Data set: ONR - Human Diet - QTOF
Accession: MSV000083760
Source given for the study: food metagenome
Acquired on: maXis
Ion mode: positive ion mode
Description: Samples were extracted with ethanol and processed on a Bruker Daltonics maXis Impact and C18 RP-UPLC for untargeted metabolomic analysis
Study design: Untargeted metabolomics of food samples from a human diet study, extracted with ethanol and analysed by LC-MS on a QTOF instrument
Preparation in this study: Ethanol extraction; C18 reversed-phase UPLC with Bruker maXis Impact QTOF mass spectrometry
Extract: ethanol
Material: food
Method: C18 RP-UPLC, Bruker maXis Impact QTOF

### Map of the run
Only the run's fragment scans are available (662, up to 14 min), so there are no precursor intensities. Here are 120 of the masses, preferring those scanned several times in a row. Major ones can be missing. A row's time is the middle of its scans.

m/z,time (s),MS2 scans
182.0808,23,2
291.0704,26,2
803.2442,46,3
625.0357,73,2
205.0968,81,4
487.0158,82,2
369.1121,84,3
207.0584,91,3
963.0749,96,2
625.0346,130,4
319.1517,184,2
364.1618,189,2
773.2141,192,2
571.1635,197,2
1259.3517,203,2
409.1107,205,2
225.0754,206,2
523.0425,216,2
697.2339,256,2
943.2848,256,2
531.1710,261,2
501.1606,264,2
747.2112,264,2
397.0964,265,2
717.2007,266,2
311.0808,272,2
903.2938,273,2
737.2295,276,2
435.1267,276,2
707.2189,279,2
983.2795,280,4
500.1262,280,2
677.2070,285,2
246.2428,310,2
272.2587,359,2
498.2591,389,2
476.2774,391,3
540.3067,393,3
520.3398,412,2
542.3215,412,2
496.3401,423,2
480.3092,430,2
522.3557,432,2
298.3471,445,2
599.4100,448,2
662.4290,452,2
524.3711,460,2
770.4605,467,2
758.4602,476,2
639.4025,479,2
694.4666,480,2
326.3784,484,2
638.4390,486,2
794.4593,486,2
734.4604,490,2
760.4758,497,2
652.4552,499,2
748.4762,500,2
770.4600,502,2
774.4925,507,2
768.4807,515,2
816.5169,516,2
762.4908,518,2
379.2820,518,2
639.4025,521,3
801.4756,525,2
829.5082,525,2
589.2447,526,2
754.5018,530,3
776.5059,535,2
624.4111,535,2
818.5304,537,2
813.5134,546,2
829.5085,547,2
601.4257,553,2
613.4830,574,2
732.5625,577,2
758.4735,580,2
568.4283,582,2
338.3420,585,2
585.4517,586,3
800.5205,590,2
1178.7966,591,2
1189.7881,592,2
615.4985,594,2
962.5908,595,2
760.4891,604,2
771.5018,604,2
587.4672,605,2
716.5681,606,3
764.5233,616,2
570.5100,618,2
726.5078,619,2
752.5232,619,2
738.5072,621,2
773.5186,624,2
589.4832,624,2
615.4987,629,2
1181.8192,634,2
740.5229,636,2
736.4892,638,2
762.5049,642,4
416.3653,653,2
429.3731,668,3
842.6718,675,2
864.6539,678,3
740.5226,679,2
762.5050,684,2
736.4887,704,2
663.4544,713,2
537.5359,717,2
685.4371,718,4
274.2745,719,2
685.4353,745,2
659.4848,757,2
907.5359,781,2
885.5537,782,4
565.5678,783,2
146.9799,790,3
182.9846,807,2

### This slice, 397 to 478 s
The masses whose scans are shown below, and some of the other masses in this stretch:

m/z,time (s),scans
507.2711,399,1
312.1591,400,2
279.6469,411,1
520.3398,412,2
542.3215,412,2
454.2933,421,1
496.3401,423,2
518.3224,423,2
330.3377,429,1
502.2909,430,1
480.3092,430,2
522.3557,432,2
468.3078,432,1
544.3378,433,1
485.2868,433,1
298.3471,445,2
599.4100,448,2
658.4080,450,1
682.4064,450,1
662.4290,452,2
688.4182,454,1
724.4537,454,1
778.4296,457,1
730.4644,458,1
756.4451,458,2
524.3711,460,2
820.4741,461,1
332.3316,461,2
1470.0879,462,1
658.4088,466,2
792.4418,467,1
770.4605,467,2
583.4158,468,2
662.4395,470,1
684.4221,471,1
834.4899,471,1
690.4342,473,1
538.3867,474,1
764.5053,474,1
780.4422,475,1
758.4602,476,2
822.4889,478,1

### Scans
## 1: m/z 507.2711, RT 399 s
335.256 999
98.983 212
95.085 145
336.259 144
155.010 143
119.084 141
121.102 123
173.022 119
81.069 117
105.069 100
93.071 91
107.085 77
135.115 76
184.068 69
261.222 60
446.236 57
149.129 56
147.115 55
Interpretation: Tentatively the lipid LPG 18:3 (C24H43O9P, [M+H]+). This ion alone may not settle the call. Estimated probability 0.68.
Peak assignments: 335.256 C21H35O3+; 155.010 C3H8O5P+; 135.115 C10H15+; 107.085 C8H11+; 105.069 C8H9+; 95.085 C7H11+; 81.069 C6H9+

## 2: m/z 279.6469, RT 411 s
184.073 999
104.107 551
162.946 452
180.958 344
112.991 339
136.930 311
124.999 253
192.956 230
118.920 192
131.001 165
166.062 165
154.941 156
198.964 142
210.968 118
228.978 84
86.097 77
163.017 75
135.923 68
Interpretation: No annotation.

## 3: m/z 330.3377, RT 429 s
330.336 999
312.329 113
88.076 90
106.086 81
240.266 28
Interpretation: C20H44NO2+; most likely C20H43NO2 as [M+H]+. No structure assigned. Estimated probability 0.72.
Peak assignments: 330.336 precursor; 106.086 C4H12NO2+; 88.076 C4H10NO+
Candidates for C20H43NO2 [M+H]+, with the chance of each: 2-[hexadecyl(2-hydroxyethyl)amino]ethanol, CCCCCCCCCCCCCCCCN(CCO)CCO: 42%; other: 58%

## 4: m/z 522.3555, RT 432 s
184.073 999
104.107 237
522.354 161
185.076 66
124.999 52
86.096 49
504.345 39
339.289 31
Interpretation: [M+H]+ of LPC 18:1, C26H52NO7P (rule-based lipid annotation).
Peak assignments: 522.354 precursor; 184.073 C5H15NO4P+; 124.999 C2H6O4P+; 104.107 C5H14NO+; 86.096 C5H12N+

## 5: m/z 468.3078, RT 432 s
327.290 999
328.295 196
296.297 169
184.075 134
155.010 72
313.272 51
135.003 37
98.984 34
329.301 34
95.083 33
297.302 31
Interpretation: The ion is C22H47NO7P+. This scan alone may not settle the call.

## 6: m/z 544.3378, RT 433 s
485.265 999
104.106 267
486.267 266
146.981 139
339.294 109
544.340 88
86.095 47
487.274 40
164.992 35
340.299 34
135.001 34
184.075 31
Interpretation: Elutes with scan 4, and the two masses fit one molecule, C26H52NO7P, as [M+H]+ there and [M+Na]+ here. So this ion is probably C26H52NNaO7P+.

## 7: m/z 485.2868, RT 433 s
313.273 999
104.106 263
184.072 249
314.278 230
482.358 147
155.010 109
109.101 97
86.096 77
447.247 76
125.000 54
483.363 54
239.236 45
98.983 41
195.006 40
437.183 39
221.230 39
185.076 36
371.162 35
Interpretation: Probably LPG 16:0, C22H45O9P, as [M+H]+. This ion alone may not settle the call. Estimated probability 0.76.
Peak assignments: 313.273 C19H37O3+; 239.236 C16H31O+; 155.010 C3H8O5P+; 125.000 C2H6O4P+; 109.101 C8H13+

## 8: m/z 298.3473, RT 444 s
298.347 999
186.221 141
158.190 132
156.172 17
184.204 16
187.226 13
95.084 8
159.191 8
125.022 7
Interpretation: The ion is C20H44N+. Estimated probability 1.00. Class: Organonitrogen compounds.
Peak assignments: 298.347 precursor; 186.221 C12H28N+; 184.204 C12H26N+; 158.190 C10H24N+

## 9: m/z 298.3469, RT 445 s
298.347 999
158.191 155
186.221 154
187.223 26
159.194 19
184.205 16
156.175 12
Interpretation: The ion is C20H44N+. This scan alone may not settle the call.

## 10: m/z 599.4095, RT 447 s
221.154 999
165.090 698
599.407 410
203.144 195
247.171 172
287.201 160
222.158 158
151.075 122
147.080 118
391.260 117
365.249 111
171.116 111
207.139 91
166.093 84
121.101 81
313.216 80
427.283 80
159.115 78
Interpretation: By mass alone: 171.116 C13H15+, 121.101 C9H13+.

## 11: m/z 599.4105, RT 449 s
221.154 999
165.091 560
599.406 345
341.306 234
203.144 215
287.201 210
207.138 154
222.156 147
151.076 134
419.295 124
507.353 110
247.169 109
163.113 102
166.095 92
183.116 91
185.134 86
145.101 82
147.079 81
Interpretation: Tentative composition C40H55O4+. Estimated probability 0.76. Class: Prenol lipids.
Peak assignments: 599.406 precursor; 287.201 C19H27O2+; 247.169 C16H23O2+; 221.154 C14H21O2+; 207.138 C13H19O2+; 183.116 C14H15+; 165.091 C10H13O2+; 145.101 C11H13+

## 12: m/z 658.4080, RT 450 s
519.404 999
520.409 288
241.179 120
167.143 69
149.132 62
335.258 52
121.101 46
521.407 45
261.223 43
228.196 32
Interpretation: By mass alone: 167.143 C11H19O+, 149.132 C11H17+.

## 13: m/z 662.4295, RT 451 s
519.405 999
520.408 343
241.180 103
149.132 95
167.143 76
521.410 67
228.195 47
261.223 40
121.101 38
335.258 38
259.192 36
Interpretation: By mass alone: 167.143 C11H19O+, 149.132 C11H17+.

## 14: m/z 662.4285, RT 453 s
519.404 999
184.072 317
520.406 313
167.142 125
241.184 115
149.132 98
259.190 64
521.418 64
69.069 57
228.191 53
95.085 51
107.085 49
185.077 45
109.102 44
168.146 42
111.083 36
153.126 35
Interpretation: By mass alone: 149.132 C11H17+, 95.085 C7H11+, 69.069 C5H9+.

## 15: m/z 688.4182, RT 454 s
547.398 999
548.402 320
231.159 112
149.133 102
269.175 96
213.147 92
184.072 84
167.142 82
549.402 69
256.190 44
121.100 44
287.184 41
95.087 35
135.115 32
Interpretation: The ion is C35H63NO10P+. Estimated probability 0.94.
Peak assignments: 547.398 C33H55O6+; 287.184 C15H27O5+; 256.190 C14H26NO3+; 213.147 C12H21O3+; 184.072 C5H15NO4P+; 167.142 C11H19O+; 121.100 C9H13+

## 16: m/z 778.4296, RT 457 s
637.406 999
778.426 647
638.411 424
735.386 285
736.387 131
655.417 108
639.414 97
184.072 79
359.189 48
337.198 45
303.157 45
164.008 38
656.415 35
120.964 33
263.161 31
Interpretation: Tentative composition C39H66NNaO11P+. Estimated probability 0.52.
Peak assignments: 778.426 precursor; 303.157 C18H23O4+

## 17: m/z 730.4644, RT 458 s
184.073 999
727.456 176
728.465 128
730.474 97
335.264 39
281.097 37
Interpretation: Probably PS 32:3, C38H68NO10P, as [M+H]+. This scan alone may not settle the call. Estimated probability 0.78.
Peak assignments: 184.073 C5H15NO4P+

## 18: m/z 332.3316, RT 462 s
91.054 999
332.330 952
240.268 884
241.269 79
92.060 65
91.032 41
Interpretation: [M]+ of C23H42N: Benzyl-dimethyl-tetradecylammonium, CCCCCCCCCCCCCC[N+](C)(C)Cc1ccccc1, or an isomer much like it. Estimated probability 0.97. Class: Benzene and substituted derivatives.
Peak assignments: 332.330 precursor; 240.268 C16H34N+ (C7H8 lost); 91.054 C7H7+

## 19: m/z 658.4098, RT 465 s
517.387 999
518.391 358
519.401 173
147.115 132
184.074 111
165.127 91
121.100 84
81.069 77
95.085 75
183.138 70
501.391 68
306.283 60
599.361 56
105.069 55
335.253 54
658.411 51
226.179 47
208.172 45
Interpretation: Tentative composition C34H61NO9P+. Estimated probability 0.89. Class: Glycerophospholipids.
Peak assignments: 658.411 precursor; 519.401 C32H55O5+; 517.387 C32H53O5+; 501.391 C32H53O4+; 226.179 C13H24NO2+; 184.074 C5H15NO4P+; 183.138 C11H19O2+; 165.127 C11H17O+; 121.100 C9H13+; 105.069 C8H9+; 95.085 C7H11+; 81.069 C6H9+

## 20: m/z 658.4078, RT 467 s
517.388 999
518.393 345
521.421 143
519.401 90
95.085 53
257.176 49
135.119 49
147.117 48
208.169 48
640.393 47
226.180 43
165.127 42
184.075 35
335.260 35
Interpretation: Tentative composition C34H61NO9P+.
Peak assignments: 640.393 C34H59NO8P+ (H2O lost); 521.421 C32H57O5+; 519.401 C32H55O5+; 517.388 C32H53O5+; 226.180 C13H24NO2+; 208.169 C13H22NO+; 165.127 C11H17O+; 147.117 C11H15+; 95.085 C7H11+

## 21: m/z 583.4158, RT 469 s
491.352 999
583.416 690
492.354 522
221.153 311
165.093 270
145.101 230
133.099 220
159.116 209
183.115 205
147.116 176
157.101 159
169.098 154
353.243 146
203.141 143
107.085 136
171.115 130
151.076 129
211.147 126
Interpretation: Tentative composition C40H55O3+. Estimated probability 0.60.
Peak assignments: 583.416 precursor; 491.352 C33H47O3+ (C7H8 lost); 221.153 C14H21O2+; 211.147 C16H19+; 203.141 C14H19O+; 159.116 C12H15+; 157.101 C12H13+; 147.116 C11H15+; 145.101 C11H13+; 107.085 C8H11+
Candidates for C40H54O3 [M+H]+, with the chance of each: Cyclodiadinoxanthin, CC(C#CC1=C(C)CC(O)CC1(C)C)=CC=CC(C)=CC=CC=C(C)C=CC=C(C)C=CC12OC(CC1(C)C)CC2(C)O: 9%; Adonixanthin, CC(C=CC=C(C)C=CC1=C(C)CC(O)CC1(C)C)=CC=CC=C(C)C=CC=C(C)C=CC1=C(C)C(=O)C(O)CC1(C)C: 8%; CC(C#CC1=C(C)CC(O)CC1(C)C)=CC=CC(C)=CC=CC=C(C)C=CC=C(C)C=CC(=O)C1(C)CC(O)CC1(C)C (in silico): 5%; other: 78%

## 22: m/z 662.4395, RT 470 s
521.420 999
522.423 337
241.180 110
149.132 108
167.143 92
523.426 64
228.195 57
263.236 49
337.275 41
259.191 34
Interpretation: Tentative composition C34H65NO9P+. Estimated probability 0.75.
Peak assignments: 521.420 C32H57O5+; 263.236 C18H31O+; 241.180 C14H25O3+; 228.195 C13H26NO2+; 167.143 C11H19O+; 149.132 C11H17+

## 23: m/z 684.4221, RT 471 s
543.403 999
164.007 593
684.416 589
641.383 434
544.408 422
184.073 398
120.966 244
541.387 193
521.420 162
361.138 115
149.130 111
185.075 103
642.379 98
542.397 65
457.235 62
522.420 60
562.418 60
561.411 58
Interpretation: The ion is C34H64NNaO9P+. Estimated probability 0.93. Class: Glycerophospholipids.
Peak assignments: 684.416 precursor; 561.411 C32H58NaO6+; 542.397 C30H57NO5P+; 521.420 C32H57O5+; 457.235 C23H38O7P+; 361.138 C14H27NaO7P+; 164.007 C2H8NNaO4P+

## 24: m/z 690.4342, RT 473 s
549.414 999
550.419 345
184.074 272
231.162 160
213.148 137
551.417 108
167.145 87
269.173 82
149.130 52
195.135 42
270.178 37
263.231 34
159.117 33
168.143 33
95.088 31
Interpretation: The ion is C35H65NO10P+. Estimated probability 0.97. Class: Glycerophospholipids.
Peak assignments: 549.414 C33H57O6+; 269.173 C15H25O4+; 231.162 C15H21NO+•; 213.148 C12H21O3+

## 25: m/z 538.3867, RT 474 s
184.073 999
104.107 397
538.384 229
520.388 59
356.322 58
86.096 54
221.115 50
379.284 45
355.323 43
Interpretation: lysophosphatidylcholine; LPC 19:0; C27H56NO7P; [M+H]+.
Peak assignments: 538.384 precursor; 184.073 C5H15NO4P+; 104.107 C5H14NO+; 86.096 C5H12N+

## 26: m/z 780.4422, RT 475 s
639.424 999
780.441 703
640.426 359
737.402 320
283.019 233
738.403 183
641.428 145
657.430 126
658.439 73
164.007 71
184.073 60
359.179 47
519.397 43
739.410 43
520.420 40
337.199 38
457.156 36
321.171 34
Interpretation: Tentative composition C39H68NNaO11P+. Estimated probability 0.74. Class: Glycerophospholipids.
Peak assignments: 780.441 precursor; 739.410 C37H65NaO11P+ (C2H3N lost); 738.403 C37H64NaO11P+•; 639.424 C35H62NO7P+•; 359.179 C28H23+

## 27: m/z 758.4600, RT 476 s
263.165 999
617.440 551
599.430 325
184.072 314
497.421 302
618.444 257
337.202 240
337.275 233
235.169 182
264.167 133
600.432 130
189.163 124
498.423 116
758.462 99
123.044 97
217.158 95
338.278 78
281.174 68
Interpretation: Tentative composition C39H69NO11P+. Estimated probability 0.77.
Peak assignments: 758.462 precursor; 617.440 C37H61O7+; 599.430 C37H59O6+; 337.202 C22H27NO2+•; 281.174 C16H25O4+; 263.165 C19H21N+•; 235.169 C15H23O2+; 217.158 C15H21O+; 189.163 C14H21+; 184.072 C5H15NO4P+; 123.044 C7H7O2+

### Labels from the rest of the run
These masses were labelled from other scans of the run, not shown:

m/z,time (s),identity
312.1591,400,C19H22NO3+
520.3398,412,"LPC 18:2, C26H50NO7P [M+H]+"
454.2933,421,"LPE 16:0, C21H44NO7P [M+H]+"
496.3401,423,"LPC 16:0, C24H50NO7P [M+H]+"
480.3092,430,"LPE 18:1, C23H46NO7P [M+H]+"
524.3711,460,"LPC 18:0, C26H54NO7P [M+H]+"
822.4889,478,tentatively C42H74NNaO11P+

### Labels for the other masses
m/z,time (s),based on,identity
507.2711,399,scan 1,"tentatively LPG 18:3, C24H43O9P [M+H]+"
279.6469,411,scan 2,no label
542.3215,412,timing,probably [M+Na]+ of the molecule that gives 520.3398 (LPC 18:2)
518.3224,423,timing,probably [M+Na]+ of the molecule that gives 496.3401 (LPC 16:0)
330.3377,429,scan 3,probably C20H43NO2 [M+H]+
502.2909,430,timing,probably [M+Na]+ of the molecule that gives 480.3092 (LPE 18:1)
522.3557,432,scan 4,"LPC 18:1, C26H52NO7P [M+H]+"
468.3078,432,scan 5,probably C22H47NO7P+
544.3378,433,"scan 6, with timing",probably [M+Na]+ of the molecule that gives 522.3557 (LPC 18:1)
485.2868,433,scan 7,"likely LPG 16:0, C22H45O9P [M+H]+"
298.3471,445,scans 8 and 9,C20H44N+
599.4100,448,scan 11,tentatively C40H55O4+
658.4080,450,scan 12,no label
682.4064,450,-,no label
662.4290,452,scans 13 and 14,no label
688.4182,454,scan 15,C35H63NO10P+
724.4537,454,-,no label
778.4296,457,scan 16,tentatively C39H66NNaO11P+
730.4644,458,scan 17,"likely PS 32:3, C38H68NO10P [M+H]+"
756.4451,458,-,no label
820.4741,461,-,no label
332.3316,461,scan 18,"Benzyl-dimethyl-tetradecylammonium or an isomer, C23H42N [M]+, usually a lab contaminant"
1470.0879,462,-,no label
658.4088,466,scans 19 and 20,tentatively C34H61NO9P+
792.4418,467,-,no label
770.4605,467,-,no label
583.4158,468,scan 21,tentatively C40H55O3+
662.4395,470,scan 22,tentatively C34H65NO9P+
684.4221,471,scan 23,C34H64NNaO9P+
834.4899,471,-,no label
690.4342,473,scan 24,C35H65NO10P+
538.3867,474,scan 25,"LPC 19:0, C27H56NO7P [M+H]+"
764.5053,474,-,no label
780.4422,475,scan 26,tentatively C39H68NNaO11P+
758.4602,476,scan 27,tentatively C39H69NO11P+

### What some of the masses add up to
- At 412 s, 2 masses probably come from one molecule, LPC 18:2 (C26H50NO7P): 520.3398 [M+H]+ and 542.3215 [M+Na]+.
- At 423 s, 2 masses probably come from one molecule, LPC 16:0 (C24H50NO7P): 496.3401 [M+H]+ and 518.3224 [M+Na]+.
- At 430 s, 2 masses probably come from one molecule, LPE 18:1 (C23H46NO7P): 480.3092 [M+H]+ and 502.2909 [M+Na]+.
- At 432 s, 2 masses probably come from one molecule, LPC 18:1 (C26H52NO7P): 522.3557 [M+H]+ and 544.3378 [M+Na]+.